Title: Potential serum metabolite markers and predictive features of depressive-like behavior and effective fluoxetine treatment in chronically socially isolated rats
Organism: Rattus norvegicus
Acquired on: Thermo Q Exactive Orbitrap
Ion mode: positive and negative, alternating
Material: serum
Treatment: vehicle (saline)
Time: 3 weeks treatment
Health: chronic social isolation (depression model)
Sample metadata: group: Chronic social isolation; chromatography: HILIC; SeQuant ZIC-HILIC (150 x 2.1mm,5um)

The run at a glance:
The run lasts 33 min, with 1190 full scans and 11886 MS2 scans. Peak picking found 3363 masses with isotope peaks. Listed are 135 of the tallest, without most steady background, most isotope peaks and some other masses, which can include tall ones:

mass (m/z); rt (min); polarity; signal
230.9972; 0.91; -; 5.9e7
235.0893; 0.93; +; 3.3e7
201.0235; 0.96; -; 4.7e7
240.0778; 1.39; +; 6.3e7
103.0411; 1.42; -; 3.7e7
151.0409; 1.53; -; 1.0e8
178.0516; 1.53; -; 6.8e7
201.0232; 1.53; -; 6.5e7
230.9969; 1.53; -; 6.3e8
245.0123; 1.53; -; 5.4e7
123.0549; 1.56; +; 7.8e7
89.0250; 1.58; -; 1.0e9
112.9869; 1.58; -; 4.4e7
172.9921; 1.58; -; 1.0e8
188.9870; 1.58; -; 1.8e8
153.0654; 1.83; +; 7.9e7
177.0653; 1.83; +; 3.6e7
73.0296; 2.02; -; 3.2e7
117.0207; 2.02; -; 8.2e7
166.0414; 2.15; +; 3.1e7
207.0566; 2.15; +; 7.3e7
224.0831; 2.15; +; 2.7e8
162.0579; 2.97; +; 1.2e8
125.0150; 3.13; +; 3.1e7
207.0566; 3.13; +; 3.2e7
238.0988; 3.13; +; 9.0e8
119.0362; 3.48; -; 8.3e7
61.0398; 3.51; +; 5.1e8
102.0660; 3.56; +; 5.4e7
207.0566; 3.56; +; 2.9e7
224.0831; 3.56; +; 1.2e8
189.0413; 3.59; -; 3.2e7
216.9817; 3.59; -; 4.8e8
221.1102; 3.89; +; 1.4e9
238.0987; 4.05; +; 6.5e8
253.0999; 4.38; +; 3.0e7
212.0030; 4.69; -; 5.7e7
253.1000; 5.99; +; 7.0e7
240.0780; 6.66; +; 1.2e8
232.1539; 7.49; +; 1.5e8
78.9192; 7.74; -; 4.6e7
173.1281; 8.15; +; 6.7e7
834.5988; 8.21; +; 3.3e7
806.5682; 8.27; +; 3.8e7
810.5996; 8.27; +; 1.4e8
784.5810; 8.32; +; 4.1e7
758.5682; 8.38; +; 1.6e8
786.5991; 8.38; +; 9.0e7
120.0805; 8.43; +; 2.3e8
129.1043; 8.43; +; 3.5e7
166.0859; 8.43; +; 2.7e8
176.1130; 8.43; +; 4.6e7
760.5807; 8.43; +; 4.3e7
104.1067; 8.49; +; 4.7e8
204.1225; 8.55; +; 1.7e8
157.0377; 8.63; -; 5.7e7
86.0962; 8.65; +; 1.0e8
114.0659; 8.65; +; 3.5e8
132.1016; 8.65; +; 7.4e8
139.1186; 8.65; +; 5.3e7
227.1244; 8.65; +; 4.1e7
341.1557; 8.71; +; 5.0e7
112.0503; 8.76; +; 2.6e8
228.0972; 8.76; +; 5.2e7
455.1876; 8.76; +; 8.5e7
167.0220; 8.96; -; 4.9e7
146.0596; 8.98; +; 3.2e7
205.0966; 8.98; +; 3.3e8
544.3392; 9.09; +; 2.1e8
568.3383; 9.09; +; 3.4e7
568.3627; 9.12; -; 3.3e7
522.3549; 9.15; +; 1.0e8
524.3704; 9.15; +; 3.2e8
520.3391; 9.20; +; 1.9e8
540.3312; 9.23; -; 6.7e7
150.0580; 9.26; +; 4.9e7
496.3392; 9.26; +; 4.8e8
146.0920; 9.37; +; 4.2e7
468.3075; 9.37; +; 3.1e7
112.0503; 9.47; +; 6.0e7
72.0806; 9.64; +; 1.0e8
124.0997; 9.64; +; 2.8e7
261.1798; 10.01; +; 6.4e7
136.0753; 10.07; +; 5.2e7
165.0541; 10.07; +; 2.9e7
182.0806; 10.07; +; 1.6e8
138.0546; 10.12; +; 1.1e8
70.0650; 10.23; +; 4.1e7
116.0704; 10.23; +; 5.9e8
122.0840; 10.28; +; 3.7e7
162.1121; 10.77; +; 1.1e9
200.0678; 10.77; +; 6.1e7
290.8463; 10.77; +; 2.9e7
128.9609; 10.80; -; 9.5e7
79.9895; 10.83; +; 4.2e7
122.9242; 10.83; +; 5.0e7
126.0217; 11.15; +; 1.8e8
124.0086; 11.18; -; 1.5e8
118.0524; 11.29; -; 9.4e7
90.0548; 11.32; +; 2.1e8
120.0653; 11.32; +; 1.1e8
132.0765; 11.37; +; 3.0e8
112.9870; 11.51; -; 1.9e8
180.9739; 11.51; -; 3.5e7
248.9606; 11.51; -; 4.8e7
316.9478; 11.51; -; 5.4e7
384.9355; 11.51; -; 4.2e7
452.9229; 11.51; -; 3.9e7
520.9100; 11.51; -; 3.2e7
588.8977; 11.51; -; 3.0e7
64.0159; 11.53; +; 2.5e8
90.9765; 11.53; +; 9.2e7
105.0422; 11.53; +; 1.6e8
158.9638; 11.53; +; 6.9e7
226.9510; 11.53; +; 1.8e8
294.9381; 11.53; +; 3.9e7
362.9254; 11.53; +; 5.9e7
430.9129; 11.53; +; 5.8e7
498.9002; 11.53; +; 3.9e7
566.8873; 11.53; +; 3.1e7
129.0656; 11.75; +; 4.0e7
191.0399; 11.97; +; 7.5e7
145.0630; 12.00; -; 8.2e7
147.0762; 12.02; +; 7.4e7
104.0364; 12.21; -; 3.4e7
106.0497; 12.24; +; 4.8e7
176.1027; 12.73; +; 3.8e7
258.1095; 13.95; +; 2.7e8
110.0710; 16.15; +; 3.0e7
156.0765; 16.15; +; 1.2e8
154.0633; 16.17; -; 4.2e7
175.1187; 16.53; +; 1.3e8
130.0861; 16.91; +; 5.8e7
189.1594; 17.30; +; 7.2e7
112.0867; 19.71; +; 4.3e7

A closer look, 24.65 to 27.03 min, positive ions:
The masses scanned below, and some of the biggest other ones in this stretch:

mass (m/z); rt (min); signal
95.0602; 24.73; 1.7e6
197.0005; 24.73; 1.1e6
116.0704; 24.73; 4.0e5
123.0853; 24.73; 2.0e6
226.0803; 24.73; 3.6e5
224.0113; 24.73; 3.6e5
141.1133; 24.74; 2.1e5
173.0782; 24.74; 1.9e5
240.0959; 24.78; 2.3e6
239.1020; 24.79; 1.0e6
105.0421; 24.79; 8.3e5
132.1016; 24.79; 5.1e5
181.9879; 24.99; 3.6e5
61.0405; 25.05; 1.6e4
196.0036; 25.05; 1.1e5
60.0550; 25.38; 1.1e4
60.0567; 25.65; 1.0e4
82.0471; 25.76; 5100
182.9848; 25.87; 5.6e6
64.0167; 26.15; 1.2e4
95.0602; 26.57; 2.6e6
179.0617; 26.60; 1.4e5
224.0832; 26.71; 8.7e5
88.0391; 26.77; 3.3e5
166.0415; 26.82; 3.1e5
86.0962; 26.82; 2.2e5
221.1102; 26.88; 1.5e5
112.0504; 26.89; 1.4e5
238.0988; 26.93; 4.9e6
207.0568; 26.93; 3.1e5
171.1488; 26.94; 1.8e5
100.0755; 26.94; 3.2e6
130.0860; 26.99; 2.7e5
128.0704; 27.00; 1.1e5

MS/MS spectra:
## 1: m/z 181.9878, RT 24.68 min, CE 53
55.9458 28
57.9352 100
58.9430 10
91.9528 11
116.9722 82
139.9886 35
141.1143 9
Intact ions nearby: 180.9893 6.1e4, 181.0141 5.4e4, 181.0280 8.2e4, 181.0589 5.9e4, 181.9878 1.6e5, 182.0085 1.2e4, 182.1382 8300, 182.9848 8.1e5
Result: Likely inorganic or metal-containing ion.

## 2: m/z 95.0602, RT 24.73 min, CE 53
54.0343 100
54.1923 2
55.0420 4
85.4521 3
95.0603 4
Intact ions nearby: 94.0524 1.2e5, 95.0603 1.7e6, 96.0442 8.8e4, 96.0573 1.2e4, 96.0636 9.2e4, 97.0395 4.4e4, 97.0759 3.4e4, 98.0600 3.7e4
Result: The ion is C5H7N2+.

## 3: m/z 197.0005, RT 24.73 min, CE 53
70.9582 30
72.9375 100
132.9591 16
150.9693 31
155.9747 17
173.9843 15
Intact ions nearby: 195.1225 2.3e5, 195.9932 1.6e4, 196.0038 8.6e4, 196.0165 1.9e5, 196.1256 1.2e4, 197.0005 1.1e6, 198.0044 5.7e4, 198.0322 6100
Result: Likely inorganic or metal-containing ion.

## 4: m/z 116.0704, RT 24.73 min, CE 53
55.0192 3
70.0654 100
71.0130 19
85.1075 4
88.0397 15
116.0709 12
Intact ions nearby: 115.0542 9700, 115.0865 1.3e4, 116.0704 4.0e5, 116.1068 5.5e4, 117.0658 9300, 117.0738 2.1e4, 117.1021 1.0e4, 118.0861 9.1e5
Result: Neutral losses: C2H4 to 88.0397, C2H7N to 71.0130, CH2O2 to 70.0654. Assigned product ions: 88.0397 C3H6NO2+, 71.0130 C3H3O2+, 70.0654 C4H8N+. [M+H]+ of C5H9NO2; best candidate, uncertain: Proline, O=C(O)C1CCCN1.
Candidates for C5H9NO2 [M+H]+, with the chance of each:
  Proline, O=C(O)C1CCCN1 0.59
  none of these 0.41

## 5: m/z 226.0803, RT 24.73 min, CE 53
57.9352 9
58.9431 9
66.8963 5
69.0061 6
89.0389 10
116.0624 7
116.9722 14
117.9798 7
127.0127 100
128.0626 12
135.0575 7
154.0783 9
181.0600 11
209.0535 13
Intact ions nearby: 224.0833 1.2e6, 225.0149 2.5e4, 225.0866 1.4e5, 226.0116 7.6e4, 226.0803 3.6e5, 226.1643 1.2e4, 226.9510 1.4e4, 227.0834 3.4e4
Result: Neutral losses: CH3NO to 181.0600. The ion is C12H15ClNO+. The selected precursor is its M+2 isotope peak.

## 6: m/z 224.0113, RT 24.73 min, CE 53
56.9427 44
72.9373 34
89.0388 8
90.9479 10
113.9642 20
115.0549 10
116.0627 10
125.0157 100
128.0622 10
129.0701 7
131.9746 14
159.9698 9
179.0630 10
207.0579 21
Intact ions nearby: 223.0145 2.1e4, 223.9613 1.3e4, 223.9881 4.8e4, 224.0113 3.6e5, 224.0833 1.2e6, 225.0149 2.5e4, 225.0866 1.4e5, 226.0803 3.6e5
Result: Unassigned. The spectrum may be mixed.

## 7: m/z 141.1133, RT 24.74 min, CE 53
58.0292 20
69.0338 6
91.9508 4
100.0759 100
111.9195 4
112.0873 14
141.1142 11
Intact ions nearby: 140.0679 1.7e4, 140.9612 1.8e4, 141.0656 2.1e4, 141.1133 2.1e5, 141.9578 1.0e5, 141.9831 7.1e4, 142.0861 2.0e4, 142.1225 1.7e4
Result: Ion formula probably C6H13N4+. This scan alone may not settle the call. Much of the strong signal is not assigned to this ion.

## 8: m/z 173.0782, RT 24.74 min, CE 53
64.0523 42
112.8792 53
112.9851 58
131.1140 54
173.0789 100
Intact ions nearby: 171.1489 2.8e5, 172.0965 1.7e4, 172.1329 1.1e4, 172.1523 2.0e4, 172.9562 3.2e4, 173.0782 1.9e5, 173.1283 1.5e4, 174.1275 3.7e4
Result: Ion formula probably C6H14NaO4+. This ion alone may not settle the call. Much of the strong signal is not assigned to this ion.

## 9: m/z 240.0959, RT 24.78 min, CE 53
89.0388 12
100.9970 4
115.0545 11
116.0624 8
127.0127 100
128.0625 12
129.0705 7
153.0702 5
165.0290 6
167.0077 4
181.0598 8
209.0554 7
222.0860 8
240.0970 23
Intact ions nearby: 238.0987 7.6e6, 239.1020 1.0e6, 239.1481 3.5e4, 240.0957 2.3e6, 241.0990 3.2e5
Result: The ion is C13H17ClNO+. The selected precursor is its M+2 isotope peak.

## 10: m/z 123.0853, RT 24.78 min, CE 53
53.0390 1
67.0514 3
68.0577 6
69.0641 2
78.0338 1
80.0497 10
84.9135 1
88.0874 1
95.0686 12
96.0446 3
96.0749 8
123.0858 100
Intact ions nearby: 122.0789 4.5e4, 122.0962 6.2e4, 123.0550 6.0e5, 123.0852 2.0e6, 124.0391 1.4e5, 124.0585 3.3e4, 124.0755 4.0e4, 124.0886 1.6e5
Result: Neutral losses: HCN to 96.0749.

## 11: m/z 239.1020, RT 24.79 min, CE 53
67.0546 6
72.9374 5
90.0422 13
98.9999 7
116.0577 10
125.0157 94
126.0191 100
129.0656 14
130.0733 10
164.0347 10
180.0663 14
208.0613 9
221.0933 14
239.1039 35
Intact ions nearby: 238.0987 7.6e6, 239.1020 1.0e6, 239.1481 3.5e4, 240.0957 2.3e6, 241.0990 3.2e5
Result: Neutral losses: H2O to 221.0933. The ion is C13H17ClNO+. The selected precursor is its M+1 isotope peak.

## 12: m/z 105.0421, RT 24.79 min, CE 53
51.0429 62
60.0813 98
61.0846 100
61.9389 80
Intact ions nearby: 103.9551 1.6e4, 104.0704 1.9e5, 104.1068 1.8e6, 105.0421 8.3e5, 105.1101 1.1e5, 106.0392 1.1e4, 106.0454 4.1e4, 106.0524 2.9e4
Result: The ion is C4H6N2Na+. This ion alone may not settle the call.

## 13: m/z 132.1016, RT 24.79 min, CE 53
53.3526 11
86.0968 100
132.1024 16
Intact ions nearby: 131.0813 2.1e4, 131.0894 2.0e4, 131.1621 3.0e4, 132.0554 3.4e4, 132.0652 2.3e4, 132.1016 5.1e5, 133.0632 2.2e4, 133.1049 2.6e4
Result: Neutral losses: CH2O2 to 86.0968. Ion C6H14NO2+, likely [M+H]+ of C6H13NO2; structure open. This scan alone may not settle the call.
Candidates for C6H13NO2 [M+H]+, with the chance of each:
  Leucine, CC(C)CC(N)C(=O)O 0.45
  Isoleucine, CCC(C)C(N)C(=O)O 0.06
  none of these 0.49

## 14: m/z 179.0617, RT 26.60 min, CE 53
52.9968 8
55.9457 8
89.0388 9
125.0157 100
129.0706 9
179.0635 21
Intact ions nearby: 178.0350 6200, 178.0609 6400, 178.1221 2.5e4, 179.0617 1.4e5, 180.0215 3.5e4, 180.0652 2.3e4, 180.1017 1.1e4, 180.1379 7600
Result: Fragments: 125.0157 C7H6Cl+, 89.0388 C7H5+. The ion is C11H12Cl+. Likely class: Benzene and substituted derivatives.

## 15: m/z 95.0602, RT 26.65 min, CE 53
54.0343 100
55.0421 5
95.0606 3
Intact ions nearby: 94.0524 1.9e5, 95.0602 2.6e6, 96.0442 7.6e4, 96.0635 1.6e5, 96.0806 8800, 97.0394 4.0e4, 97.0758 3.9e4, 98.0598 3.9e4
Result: The ion is C5H7N2+.

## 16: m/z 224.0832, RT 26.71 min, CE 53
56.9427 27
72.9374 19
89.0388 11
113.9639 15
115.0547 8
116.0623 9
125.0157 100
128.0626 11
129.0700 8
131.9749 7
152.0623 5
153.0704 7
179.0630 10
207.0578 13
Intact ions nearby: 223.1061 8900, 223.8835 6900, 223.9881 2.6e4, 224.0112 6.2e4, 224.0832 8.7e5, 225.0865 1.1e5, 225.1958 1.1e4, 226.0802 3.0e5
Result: Fragment formulas: 207.0578 C12H12ClO+, 179.0630 C11H12Cl+, 129.0700 C10H9+, 125.0157 C7H6Cl+, 115.0547 C9H7+, 89.0388 C7H5+. The ion is C12H15ClNO+.

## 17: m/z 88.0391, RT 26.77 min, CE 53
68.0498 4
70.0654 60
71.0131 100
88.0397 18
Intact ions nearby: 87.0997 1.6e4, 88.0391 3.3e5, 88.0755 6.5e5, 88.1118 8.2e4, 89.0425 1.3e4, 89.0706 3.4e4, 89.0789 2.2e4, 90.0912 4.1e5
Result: The ion is C3H6NO2+.

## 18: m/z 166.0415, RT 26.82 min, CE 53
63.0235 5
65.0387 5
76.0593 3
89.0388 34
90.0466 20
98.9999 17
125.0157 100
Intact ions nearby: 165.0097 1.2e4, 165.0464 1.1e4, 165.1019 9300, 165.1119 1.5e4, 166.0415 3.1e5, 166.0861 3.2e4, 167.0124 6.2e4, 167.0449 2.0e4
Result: Peaks explained: 125.0157 C7H6Cl+, 89.0388 C7H5+. The ion is C9H9ClN+.

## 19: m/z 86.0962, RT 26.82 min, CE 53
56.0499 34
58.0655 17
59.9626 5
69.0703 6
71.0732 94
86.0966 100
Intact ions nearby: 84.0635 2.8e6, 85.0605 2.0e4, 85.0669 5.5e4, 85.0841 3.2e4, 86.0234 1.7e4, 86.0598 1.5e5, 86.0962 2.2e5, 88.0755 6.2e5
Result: Fragment formulas: 58.0655 C3H8N+, 56.0499 C3H6N+. The ion is C5H12N+.

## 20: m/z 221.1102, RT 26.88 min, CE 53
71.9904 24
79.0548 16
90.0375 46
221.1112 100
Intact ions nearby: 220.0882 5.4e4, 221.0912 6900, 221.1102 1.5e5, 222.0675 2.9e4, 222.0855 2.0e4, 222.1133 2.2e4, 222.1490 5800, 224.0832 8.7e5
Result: Peaks explained: 90.0375 C3H8NS+, 79.0548 C6H7+, 71.9904 C2H2NS+. [M+H]+ of C12H16N2S: Xylazine, Cc1cccc(C)c1NC1=NCCCS1.
Candidates for C12H16N2S [M+H]+, with the chance of each:
  Xylazine, Cc1cccc(C)c1NC1=NCCCS1 0.93
  none of these 0.07

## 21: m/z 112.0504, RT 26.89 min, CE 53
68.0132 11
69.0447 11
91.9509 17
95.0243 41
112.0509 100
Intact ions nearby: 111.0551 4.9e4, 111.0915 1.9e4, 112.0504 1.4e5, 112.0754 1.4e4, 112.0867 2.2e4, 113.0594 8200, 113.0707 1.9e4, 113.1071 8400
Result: Fragment formulas: 95.0243 C4H3N2O+, 69.0447 C3H5N2+, 68.0132 C3H2NO+. Ion C4H6N3O+, likely [M+H]+ of C4H5N3O; structure open.
Candidates for C4H5N3O [M+H]+, with the chance of each:
  Cytosine, N=c1ccnc(O)[nH]1 0.34
  none of these 0.66

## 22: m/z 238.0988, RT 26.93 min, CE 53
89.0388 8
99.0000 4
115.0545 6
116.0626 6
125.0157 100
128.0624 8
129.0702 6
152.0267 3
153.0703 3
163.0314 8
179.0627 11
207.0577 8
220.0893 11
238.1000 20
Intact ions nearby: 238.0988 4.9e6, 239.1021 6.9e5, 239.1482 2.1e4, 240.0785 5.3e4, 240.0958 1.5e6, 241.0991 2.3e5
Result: Ketamine, C13H16ClNO, [M+H]+, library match (level 2). SMILES CNC1(c2ccccc2Cl)CCCCC1=O No standard was run, so an isomer is possible.

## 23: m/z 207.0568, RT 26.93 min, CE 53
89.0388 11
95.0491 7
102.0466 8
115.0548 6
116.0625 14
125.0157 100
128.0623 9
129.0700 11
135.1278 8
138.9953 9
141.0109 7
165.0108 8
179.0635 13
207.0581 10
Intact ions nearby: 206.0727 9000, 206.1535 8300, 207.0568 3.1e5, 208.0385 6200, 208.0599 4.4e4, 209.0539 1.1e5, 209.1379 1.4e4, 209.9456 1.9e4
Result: Fragment formulas: 179.0635 C11H12Cl+, 125.0157 C7H6Cl+. The ion is C12H12ClO+.

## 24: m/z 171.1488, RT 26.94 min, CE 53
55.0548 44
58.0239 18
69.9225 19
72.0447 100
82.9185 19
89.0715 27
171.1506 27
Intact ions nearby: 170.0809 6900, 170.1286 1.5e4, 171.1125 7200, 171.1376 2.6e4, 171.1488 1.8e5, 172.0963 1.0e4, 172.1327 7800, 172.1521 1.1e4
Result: Fragments: 89.0715 C3H9N2O+, 72.0447 C3H6NO+, 55.0548 C4H7+. Ion C9H19N2O+, likely [M+H]+ of C9H18N2O; structure open.
Candidates for C9H18N2O [M+H]+, with the chance of each:
  3-Cyclohexyl-1,1-dimethylurea, CN(C)C(=O)NC1CCCCC1 0.32
  N,N,4,4,6-pentamethyl-5,6-dihydro-1,3-oxazin-2-amine, CC1CC(C)(C)N=C(N(C)C)O1 0.05
  none of these 0.63

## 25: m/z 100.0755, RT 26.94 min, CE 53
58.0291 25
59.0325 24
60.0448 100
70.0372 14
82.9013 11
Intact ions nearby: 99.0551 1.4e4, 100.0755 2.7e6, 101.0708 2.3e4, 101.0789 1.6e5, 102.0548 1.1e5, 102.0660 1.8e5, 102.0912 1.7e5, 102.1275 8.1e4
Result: Fragment formulas: 60.0448 C2H6NO+, 58.0291 C2H4NO+. The ion is C5H10NO+.

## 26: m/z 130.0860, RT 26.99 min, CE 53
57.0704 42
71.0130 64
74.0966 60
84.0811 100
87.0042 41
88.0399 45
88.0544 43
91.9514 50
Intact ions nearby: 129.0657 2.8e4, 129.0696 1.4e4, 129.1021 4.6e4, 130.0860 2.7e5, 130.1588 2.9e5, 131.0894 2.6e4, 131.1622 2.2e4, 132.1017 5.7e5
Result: Fragment formulas: 88.0399 C3H6NO2+, 84.0811 C5H10N+, 74.0966 C4H12N+, 71.0130 C3H3O2+. Ion C6H12NO2+, likely [M+H]+ of C6H11NO2; structure open. Likely class: Carboxylic acids and derivatives.
Candidates for C6H11NO2 [M+H]+, with the chance of each:
  Pipecolic acid, O=C(O)C1CCCCN1 0.16
  2-iminohexanoic acid, CCCCC(=N)C(=O)O 0.04
  none of these 0.80

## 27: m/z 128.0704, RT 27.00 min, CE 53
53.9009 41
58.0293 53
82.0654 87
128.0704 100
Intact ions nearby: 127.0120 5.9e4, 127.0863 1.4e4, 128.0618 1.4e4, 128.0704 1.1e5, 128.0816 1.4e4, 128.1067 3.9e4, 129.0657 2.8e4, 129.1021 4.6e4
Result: Fragment formulas: 82.0654 C5H8N+, 58.0293 C2H4NO+. The ion is C6H10NO2+.
Candidates for C6H9NO2 [M+H]+, with the chance of each:
  2,3,4,5-tetrahydropyridine-2-carboxylic acid, O=C(O)C1CCCC=N1 0.22
  4-Methylene-proline, C=C1CNC(C(=O)O)C1 0.07
  6-hydroxy-3-azabicyclo[3.1.0]hexane-3-carbaldehyde, O=CN1CC2C(O)C2C1 0.03
  none of these 0.68

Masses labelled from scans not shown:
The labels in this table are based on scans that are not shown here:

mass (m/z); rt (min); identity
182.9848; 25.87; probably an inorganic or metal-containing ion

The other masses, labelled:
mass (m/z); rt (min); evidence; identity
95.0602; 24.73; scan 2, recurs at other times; C5H7N2+ (perhaps background, or a peak's tail)
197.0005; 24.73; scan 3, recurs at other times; probably an inorganic or metal-containing ion (perhaps background, or a peak's tail)
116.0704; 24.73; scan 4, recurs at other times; tentatively Proline, C5H9NO2 [M+H]+ (perhaps background, or a peak's tail)
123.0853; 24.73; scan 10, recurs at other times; not assigned (perhaps background, or a peak's tail)
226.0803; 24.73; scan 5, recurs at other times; perhaps an isotope peak of C12H15ClNO+ (perhaps background, or a peak's tail)
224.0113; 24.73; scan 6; not assigned
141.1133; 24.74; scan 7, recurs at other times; tentatively C6H13N4+ (the spectrum may be mixed) (perhaps background, or a peak's tail)
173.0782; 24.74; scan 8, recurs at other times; tentatively C6H14NaO4+ (the spectrum may be mixed) (perhaps background, or a peak's tail)
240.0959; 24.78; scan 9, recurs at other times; perhaps an isotope peak of C13H17ClNO+ (perhaps background, or a peak's tail)
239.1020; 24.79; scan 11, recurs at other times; perhaps an isotope peak of C13H17ClNO+ (perhaps background, or a peak's tail)
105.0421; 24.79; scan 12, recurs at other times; probably C4H6N2Na+ (perhaps background, or a peak's tail)
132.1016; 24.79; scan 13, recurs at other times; probably C6H13NO2 [M+H]+ (perhaps background, or a peak's tail)
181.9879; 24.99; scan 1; probably an inorganic or metal-containing ion
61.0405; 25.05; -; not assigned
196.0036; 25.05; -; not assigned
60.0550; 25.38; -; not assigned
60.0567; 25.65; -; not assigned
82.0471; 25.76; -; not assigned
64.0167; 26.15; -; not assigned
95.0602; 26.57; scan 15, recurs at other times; C5H7N2+ (perhaps background, or a peak's tail)
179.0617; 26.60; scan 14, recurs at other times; C11H12Cl+ (perhaps background, or a peak's tail)
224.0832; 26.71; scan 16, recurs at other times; C12H15ClNO+ (perhaps background, or a peak's tail)
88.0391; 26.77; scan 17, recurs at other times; C3H6NO2+ (perhaps background, or a peak's tail)
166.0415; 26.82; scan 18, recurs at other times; C9H9ClN+ (perhaps background, or a peak's tail)
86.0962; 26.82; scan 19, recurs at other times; C5H12N+ (perhaps background, or a peak's tail)
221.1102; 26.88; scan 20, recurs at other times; Xylazine, C12H16N2S [M+H]+ (perhaps background, or a peak's tail)
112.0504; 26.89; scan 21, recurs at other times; probably C4H5N3O [M+H]+ (perhaps background, or a peak's tail)
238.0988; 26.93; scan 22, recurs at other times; putatively Ketamine, C13H16ClNO [M+H]+ (perhaps background, or a peak's tail)
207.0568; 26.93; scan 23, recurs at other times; C12H12ClO+ (perhaps background, or a peak's tail)
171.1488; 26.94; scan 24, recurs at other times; probably C9H18N2O [M+H]+ (perhaps background, or a peak's tail)
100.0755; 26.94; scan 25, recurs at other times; C5H10NO+ (perhaps background, or a peak's tail)
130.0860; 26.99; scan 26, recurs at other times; probably C6H11NO2 [M+H]+ (perhaps background, or a peak's tail)
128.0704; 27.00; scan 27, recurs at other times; C6H10NO2+ (perhaps background, or a peak's tail)